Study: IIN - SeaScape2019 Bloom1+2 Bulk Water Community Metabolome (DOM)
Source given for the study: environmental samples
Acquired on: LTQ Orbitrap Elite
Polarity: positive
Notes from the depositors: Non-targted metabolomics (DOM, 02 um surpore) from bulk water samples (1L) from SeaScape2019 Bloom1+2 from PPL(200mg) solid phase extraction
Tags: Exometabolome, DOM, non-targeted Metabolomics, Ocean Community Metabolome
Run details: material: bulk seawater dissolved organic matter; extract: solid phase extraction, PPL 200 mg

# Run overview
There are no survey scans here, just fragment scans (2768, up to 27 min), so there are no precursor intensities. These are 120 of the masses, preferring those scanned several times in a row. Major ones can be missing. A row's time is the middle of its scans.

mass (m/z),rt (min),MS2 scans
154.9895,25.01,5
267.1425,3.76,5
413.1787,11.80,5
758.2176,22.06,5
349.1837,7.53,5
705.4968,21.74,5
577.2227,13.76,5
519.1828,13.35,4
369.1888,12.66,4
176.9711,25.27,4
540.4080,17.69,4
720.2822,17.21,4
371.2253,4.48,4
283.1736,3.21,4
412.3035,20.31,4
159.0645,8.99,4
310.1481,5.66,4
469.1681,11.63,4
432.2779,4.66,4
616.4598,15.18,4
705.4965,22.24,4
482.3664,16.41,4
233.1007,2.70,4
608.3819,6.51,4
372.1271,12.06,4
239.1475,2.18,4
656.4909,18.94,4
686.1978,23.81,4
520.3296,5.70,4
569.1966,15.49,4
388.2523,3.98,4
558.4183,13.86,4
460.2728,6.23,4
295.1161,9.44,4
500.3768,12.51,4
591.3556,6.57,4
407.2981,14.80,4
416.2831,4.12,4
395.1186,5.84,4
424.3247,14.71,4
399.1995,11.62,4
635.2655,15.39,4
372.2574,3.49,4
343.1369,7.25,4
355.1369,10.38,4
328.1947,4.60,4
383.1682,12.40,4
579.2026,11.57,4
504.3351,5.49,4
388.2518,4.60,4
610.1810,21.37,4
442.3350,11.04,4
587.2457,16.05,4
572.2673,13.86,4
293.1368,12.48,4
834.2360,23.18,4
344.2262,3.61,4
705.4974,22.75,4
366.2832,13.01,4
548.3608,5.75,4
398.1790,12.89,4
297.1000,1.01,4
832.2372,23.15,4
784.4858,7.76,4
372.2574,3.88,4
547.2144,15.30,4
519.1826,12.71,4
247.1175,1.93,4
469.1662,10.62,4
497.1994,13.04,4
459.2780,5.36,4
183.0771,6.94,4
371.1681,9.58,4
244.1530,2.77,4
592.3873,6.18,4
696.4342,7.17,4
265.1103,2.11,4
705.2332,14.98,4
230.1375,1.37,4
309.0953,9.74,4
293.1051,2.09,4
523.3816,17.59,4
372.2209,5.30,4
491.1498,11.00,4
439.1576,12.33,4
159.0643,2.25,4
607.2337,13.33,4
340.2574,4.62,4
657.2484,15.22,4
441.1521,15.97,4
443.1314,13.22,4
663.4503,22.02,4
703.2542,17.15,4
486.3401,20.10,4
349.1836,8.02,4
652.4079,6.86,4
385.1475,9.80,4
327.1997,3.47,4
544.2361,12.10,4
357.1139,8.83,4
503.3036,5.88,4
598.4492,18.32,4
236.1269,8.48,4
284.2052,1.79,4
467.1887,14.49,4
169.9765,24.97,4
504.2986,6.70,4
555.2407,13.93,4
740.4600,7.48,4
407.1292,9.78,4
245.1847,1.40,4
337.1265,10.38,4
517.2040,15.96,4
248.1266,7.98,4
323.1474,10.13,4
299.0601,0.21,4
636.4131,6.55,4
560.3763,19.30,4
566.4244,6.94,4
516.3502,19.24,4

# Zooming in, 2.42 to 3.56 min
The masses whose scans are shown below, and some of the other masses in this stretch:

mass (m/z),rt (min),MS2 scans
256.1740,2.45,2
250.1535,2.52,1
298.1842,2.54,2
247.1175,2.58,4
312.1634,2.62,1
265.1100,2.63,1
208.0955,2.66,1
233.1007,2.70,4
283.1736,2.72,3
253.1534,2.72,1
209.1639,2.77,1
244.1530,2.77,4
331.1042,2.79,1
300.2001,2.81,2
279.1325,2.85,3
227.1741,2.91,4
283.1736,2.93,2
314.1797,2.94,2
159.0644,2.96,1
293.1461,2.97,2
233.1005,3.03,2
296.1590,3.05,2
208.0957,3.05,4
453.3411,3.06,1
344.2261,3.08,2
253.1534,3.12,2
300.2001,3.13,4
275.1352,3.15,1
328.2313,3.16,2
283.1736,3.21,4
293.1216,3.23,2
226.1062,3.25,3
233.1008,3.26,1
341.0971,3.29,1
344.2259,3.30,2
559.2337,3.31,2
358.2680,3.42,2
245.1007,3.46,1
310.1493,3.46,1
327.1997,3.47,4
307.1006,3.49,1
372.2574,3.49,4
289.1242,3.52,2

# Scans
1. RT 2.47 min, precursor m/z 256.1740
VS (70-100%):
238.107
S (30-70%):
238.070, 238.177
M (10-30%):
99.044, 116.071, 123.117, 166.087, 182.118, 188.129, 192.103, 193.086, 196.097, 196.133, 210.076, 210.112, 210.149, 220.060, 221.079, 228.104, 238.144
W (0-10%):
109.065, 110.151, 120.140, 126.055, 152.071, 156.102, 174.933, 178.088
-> Small ions: 109.065 C7H9O+.

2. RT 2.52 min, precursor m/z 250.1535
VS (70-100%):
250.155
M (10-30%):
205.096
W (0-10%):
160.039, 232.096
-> Tentative composition C13H20N3O2+. Estimated probability 0.64.
Assigned peaks: m/z 205.096 C11H13N2O2+ loss of C2H7N; m/z 250.155 C13H20N3O2+ precursor

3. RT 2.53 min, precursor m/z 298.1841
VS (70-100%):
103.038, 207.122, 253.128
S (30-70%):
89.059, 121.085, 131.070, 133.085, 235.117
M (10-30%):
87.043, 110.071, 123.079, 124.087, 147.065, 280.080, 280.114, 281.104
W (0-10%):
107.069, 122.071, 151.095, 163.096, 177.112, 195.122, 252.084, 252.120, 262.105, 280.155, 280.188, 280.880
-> Ion C12H28NO7+, likely [M+NH4]+ of C12H24O7; structure open. Estimated probability 0.79.
Assigned peaks: m/z 87.043 C4H7O2+; m/z 89.059 C4H9O2+; m/z 103.038 C4H7O3+; m/z 107.069 C4H11O3+; m/z 121.085 C5H13O3+; m/z 123.079 C8H11O+; m/z 131.070 C6H11O3+; m/z 133.085 C6H13O3+; m/z 147.065 C6H11O4+; m/z 151.095 C6H15O4+; m/z 163.096 C7H15O4+; m/z 177.112 C8H17O4+; m/z 195.122 C8H19O5+; m/z 207.122 C9H19O5+ loss of C3H9NO2; m/z 235.117 C10H19O6+; m/z 253.128 C10H21O7+ loss of C2H7N
Possible structures for C12H24O7 [M+NH4]+ (probability): CCOC(=O)COCCOCCOCCOCCO (0.26); other (0.74)

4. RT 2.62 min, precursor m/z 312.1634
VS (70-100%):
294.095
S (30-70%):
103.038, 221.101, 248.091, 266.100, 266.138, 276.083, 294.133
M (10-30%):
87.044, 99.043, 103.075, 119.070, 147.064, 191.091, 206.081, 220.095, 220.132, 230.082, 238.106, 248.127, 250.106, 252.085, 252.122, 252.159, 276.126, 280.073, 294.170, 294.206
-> Tentative composition C12H26NO8+. The call may need more than this one scan.

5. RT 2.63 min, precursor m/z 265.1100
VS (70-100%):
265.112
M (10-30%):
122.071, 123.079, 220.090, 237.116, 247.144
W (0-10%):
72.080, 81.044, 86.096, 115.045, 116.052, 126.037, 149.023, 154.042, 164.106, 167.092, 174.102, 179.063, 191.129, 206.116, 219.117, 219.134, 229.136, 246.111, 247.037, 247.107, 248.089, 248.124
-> Composition C12H17N4OS+; not identified further. Estimated probability 0.93.
Assigned peaks: m/z 72.080 C4H10N+; m/z 86.096 C5H12N+; m/z 122.071 C6H8N3+; m/z 123.079 C6H9N3+•; m/z 179.063 C9H11N2S+ loss of C3H6N2O; m/z 191.129 C10H15N4+ loss of C2H2OS; m/z 220.090 C11H14N3S+ loss of CH3NO; m/z 237.116 C11H17N4S+ loss of CO; m/z 265.112 C12H17N4OS+ precursor

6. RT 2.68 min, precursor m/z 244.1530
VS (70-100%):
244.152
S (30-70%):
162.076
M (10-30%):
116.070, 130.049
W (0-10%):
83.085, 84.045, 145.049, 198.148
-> Precursor loses CH2O2 to 198.148. Small ions: 162.076 C6H12NO4+, 145.049 C6H9O4+, 130.049 C5H8NO3+, 116.070 C5H10NO2+, 83.085 C6H11+.

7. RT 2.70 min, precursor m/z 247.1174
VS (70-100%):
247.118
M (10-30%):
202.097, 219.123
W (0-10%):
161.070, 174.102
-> Ion C12H15N4O2+, likely [M+H]+ of C12H14N4O2; structure open. Estimated probability 0.76.
Assigned peaks: m/z 161.070 C9H9N2O+ loss of C3H6N2O; m/z 174.102 C10H12N3+ loss of C2H3NO2; m/z 202.097 C11H12N3O+ loss of CH3NO; m/z 219.123 C11H15N4O+ loss of CO; m/z 247.118 C12H15N4O2+ precursor

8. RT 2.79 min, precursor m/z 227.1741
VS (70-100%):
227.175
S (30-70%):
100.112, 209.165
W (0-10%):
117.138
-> Tentatively 1,8-diazacyclotetradecane-2,7-dione, O=C1CCCCC(=O)NCCCCCCN1 (C12H22N2O2, [M+H]+). Estimated probability 0.65.
Assigned peaks: m/z 100.112 C6H14N+; m/z 209.165 C12H21N2O+ loss of H2O; m/z 227.175 C12H23N2O2+ precursor
Possible structures for C12H22N2O2 [M+H]+ (probability): 1,8-diazacyclotetradecane-2,7-dione, O=C1CCCCC(=O)NCCCCCCN1 (0.65); other (0.35)

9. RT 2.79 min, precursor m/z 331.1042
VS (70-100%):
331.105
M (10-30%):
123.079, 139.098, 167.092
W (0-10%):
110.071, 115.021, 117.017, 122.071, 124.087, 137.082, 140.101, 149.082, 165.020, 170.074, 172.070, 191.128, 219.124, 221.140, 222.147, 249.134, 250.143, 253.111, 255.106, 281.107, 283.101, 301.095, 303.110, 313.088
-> Precursor loses CH2O to 301.095, CH4S to 283.101. Small ions: 167.092 C7H11N4O+, 149.082 C7H9N4+, 137.082 C6H9N4+, 124.087 C6H10N3+, 122.071 C6H8N3+, 110.071 C5H8N3+.

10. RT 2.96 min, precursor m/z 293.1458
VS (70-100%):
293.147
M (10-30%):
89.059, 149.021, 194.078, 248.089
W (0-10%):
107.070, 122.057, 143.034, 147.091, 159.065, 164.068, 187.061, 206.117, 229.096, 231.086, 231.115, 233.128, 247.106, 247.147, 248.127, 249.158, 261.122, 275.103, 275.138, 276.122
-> Tentative composition C13H22N2NaO4+. This ion alone may not settle the call. Estimated probability 0.88.
Assigned peaks: m/z 89.059 C4H9O2+; m/z 107.070 C4H11O3+; m/z 122.057 C5H9NNaO+; m/z 143.034 C6H7O4+; m/z 147.091 C9H11N2+; m/z 149.021 C6H6NaO3+; m/z 164.068 C7H11NNaO2+; m/z 194.078 C8H13NNaO3+ loss of C5H9NO; m/z 206.117 C12H16NO2+; m/z 248.089 C11H15NNaO4+ loss of C2H7N; m/z 293.147 C13H22N2NaO4+ precursor

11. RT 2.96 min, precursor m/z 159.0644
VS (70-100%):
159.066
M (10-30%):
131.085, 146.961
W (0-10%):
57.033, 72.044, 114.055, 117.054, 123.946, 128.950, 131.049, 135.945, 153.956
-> Ion C7H11O4+, likely [M+H]+ of C7H10O4; structure open.

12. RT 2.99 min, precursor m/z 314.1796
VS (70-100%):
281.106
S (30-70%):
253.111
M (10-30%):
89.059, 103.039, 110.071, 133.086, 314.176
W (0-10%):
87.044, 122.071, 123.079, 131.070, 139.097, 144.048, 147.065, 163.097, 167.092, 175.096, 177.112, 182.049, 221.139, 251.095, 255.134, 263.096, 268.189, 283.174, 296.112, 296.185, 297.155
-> Ion C12H28NO8+, likely [M+NH4]+ of C12H24O8; structure open. Much of the strong signal is not assigned to this ion.

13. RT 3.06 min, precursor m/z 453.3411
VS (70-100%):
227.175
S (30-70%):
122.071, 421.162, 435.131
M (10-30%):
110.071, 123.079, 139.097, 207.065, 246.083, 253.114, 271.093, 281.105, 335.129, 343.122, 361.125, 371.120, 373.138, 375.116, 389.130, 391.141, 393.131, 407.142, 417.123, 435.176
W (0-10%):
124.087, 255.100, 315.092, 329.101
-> Tentative composition C24H45N4O4+.

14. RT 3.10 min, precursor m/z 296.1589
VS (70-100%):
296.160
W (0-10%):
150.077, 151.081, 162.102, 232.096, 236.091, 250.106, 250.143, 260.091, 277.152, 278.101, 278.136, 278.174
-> Tentative composition C14H22N3O4+. This ion alone may not settle the call.

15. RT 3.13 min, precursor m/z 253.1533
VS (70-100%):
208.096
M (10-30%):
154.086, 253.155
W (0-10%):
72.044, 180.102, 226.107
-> Ion C13H21N2O3+, likely [M+H]+ of C13H20N2O3; structure open. Estimated probability 0.76.
Assigned peaks: m/z 72.044 C3H6NO+; m/z 154.086 C8H12NO2+ loss of C5H9NO; m/z 180.102 C10H14NO2+ loss of C3H7NO; m/z 208.096 C11H14NO3+ loss of C2H7N; m/z 253.155 C13H21N2O3+ precursor
Possible structures for C13H20N2O3 [M+H]+ (probability): COc1ccc(OC(=O)N(C)C)c(CN(C)C)c1 (0.06); COc1ccc(CN(C)C)c(OC(=O)N(C)C)c1 (0.04); other (0.90)

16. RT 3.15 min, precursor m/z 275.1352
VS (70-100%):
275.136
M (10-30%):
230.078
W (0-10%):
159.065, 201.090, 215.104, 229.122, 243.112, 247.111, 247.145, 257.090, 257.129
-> Comes out with scan 15, and together they fit one molecule, C13H20N2O3, as [M+H]+ there and [M+Na]+ here. The ion is then C13H20N2NaO3+.
Assigned peaks: m/z 159.065 C8H10NNaO+•; m/z 230.078 C11H13NNaO3+ loss of C2H7N; m/z 275.136 C13H20N2NaO3+ precursor

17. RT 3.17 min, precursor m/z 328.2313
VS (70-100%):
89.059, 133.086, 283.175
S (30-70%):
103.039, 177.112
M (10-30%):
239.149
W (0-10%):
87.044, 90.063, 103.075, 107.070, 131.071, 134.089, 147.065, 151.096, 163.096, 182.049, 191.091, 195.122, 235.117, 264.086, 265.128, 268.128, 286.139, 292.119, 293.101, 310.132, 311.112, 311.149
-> Tentatively CCOCCOCCOCCOCCOCCOCCO (C14H30O7, [M+NH4]+). Estimated probability 0.60.
Assigned peaks: m/z 87.044 C4H7O2+; m/z 89.059 C4H9O2+; m/z 103.039 C4H7O3+; m/z 103.075 C5H11O2+; m/z 107.070 C4H11O3+; m/z 133.086 C6H13O3+; m/z 147.065 C6H11O4+; m/z 151.096 C6H15O4+; m/z 177.112 C8H17O4+; m/z 195.122 C8H19O5+; m/z 283.175 C12H27O7+ loss of C2H7N
Possible structures for C14H30O7 [M+NH4]+ (probability): CCOCCOCCOCCOCCOCCOCCO (0.60); other (0.40)

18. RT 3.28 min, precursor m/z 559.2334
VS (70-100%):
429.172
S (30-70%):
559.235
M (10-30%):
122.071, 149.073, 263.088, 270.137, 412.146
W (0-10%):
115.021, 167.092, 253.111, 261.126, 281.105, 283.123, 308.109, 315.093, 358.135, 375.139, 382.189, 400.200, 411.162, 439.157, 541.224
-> Ion C23H39N6O6S2+, likely [M+H]+ of C23H38N6O6S2; structure open. Estimated probability 0.81.
Assigned peaks: m/z 122.071 C6H8N3+; m/z 149.073 C5H13N2OS+; m/z 167.092 C7H11N4O+; m/z 253.111 C11H17N4OS+; m/z 270.137 C11H20N5OS+; m/z 308.109 C11H22N3O3S2+; m/z 358.135 C14H24N5O2S2+; m/z 400.200 C17H30N5O4S+; m/z 412.146 C17H26N5O3S2+; m/z 429.172 C17H29N6O3S2+; m/z 541.224 C23H37N6O5S2+ loss of H2O; m/z 559.235 C23H39N6O6S2+ precursor
Possible structures for C23H38N6O6S2 [M+H]+ (probability): CC(=C(CCO)SSCCNC(=O)CCNC(=O)C(O)C(C)(C)CO)N(C=O)Cc1cnc(C)nc1N (in silico) (0.10); other (0.90)

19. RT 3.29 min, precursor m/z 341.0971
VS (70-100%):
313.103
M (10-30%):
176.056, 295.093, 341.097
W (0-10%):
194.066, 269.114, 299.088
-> Tentatively Nc1nc2ncc(CN(C=O)c3ccc(C(=O)O)cc3)nc2c(=O)[nH]1 (C15H12N6O4, [M+H]+). Estimated probability 0.55.
Assigned peaks: m/z 176.056 C7H6N5O+; m/z 269.114 C13H13N6O+ loss of C2O3; m/z 295.093 C14H11N6O2+ loss of CH2O2; m/z 313.103 C14H13N6O3+ loss of CO; m/z 341.097 C15H13N6O4+ precursor
Possible structures for C15H12N6O4 [M+H]+ (probability): Nc1nc2ncc(CN(C=O)c3ccc(C(=O)O)cc3)nc2c(=O)[nH]1 (0.55); Nc1nc2ncc(CNc3ccc(C(=O)C(=O)O)cc3)nc2c(=O)[nH]1 (0.05); other (0.40)

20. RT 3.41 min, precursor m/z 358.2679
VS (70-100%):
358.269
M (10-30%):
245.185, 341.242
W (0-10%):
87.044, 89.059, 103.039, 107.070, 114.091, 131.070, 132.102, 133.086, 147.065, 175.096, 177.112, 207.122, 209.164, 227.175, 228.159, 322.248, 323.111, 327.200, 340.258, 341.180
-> Likely 6-[6-(6-aminohexanoylamino)hexanoylamino]hexanoic acid, NCCCCCC(=O)NCCCCCC(=O)NCCCCCC(=O)O (C18H35N3O4, [M+H]+). Estimated probability 0.75.
Assigned peaks: m/z 87.044 C4H7O2+ (*CCCC(=O)O); m/z 103.039 C4H7O3+; m/z 107.070 C4H11O3+; m/z 114.091 C6H12NO+ (*C(=O)CCCCCN); m/z 131.070 C6H11O3+; m/z 132.102 C6H14NO2+ (*NCCCCCC(=O)O); m/z 147.065 C6H11O4+; m/z 175.096 C8H15O4+; m/z 209.164 C12H21N2O+; m/z 227.175 C12H23N2O2+ (*C(=O)CCCCCNC(=O)CCCCCN); m/z 228.159 C12H22NO3+ (*CCCCCC(=O)NCCCCCC(=O)O); m/z 245.185 C12H25N2O3+ (*NCCCCCC(=O)NCCCCCC(=O)O); m/z 322.248 C18H32N3O2+ loss of 2 H2O; m/z 340.258 C18H34N3O3+ loss of H2O; m/z 341.242 C18H33N2O4+ loss of NH3; m/z 358.269 C18H36N3O4+ precursor
Possible structures for C18H35N3O4 [M+H]+ (probability): 6-[6-(6-aminohexanoylamino)hexanoylamino]hexanoic acid, NCCCCCC(=O)NCCCCCC(=O)NCCCCCC(=O)O (0.75); other (0.25)

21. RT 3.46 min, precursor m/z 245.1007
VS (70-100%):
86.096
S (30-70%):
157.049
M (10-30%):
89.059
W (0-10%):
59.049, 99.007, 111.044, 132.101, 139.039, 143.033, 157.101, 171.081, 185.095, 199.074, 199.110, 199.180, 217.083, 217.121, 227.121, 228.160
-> Small ions: 157.049 C7H9O4+, 143.033 C6H7O4+, 139.039 C7H7O3+, 99.007 C4H3O3+, 89.059 C4H9O2+, 86.096 C5H12N+.

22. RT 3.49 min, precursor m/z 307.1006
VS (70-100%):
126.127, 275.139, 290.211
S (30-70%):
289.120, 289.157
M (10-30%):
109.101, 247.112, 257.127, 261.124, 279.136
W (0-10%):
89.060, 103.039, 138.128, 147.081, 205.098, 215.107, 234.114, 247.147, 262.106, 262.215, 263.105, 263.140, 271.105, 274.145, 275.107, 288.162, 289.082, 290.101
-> Small ions: 109.101 C8H13+.

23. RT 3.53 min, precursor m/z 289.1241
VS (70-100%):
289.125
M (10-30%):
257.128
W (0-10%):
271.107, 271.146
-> Composition C11H22NaO7+; not identified further. This ion alone may not settle the call.

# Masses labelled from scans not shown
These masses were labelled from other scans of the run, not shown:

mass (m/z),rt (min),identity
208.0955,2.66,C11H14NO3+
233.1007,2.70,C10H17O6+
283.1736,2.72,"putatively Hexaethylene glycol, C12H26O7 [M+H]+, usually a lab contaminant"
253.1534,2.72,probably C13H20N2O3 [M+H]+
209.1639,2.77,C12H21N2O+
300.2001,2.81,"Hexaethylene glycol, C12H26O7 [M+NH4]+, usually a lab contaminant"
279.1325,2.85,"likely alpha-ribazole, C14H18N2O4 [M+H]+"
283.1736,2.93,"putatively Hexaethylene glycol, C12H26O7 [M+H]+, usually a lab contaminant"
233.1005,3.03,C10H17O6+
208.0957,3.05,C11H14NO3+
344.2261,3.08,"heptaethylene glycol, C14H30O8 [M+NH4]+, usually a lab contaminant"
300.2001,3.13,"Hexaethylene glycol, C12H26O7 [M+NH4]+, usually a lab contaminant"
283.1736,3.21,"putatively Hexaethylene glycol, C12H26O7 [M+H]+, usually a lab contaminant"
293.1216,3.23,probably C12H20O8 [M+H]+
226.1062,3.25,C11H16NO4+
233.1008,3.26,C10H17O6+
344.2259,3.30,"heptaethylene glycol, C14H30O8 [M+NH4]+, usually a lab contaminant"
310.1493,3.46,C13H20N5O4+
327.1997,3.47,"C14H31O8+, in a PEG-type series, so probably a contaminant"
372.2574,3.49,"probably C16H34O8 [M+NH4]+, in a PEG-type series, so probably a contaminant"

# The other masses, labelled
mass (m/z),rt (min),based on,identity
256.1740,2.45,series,"likely an ethoxylated polymer, in a series 44.026 Da apart in neutral mass"
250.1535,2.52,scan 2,tentatively C13H20N3O2+
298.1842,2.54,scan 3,probably C12H24O7 [M+NH4]+
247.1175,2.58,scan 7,probably C12H14N4O2 [M+H]+
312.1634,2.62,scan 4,tentatively C12H26NO8+
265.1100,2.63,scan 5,C12H17N4OS+
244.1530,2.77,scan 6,not assigned
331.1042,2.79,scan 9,not assigned
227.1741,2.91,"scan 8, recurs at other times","tentatively 1,8-diazacyclotetradecane-2,7-dione, C12H22N2O2 [M+H]+, usually a lab contaminant (perhaps background, or a peak's tail)"
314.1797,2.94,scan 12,probably C12H24O8 [M+NH4]+ (the spectrum may be mixed)
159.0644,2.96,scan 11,probably C7H10O4 [M+H]+
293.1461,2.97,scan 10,tentatively C13H22N2NaO4+
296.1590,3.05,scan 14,tentatively C14H22N3O4+
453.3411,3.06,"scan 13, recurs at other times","tentatively C24H45N4O4+ (perhaps background, or a peak's tail)"
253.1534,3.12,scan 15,probably C13H20N2O3 [M+H]+
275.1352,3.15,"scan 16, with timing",probably [M+Na]+ of the molecule that gives 253.1534 (C13H20N2O3)
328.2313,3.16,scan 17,"tentatively CCOCCOCCOCCOCCOCCOCCO, C14H30O7 [M+NH4]+, usually a lab contaminant"
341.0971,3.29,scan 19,"tentatively Nc1nc2ncc(CN(C=O)c3ccc(C(=O)O)cc3)nc2c(=O)[nH]1, C15H12N6O4 [M+H]+"
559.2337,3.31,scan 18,probably C23H38N6O6S2 [M+H]+
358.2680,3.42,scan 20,"likely 6-[6-(6-aminohexanoylamino)hexanoylamino]hexanoic acid, C18H35N3O4 [M+H]+, usually a lab contaminant"
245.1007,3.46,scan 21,not assigned
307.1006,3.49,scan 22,not assigned
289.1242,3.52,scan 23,probably C11H22NaO7+

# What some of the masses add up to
- At 3.12 min, 2 masses probably come from one molecule, C13H20N2O3: 253.1534 [M+H]+ and 275.1352 [M+Na]+.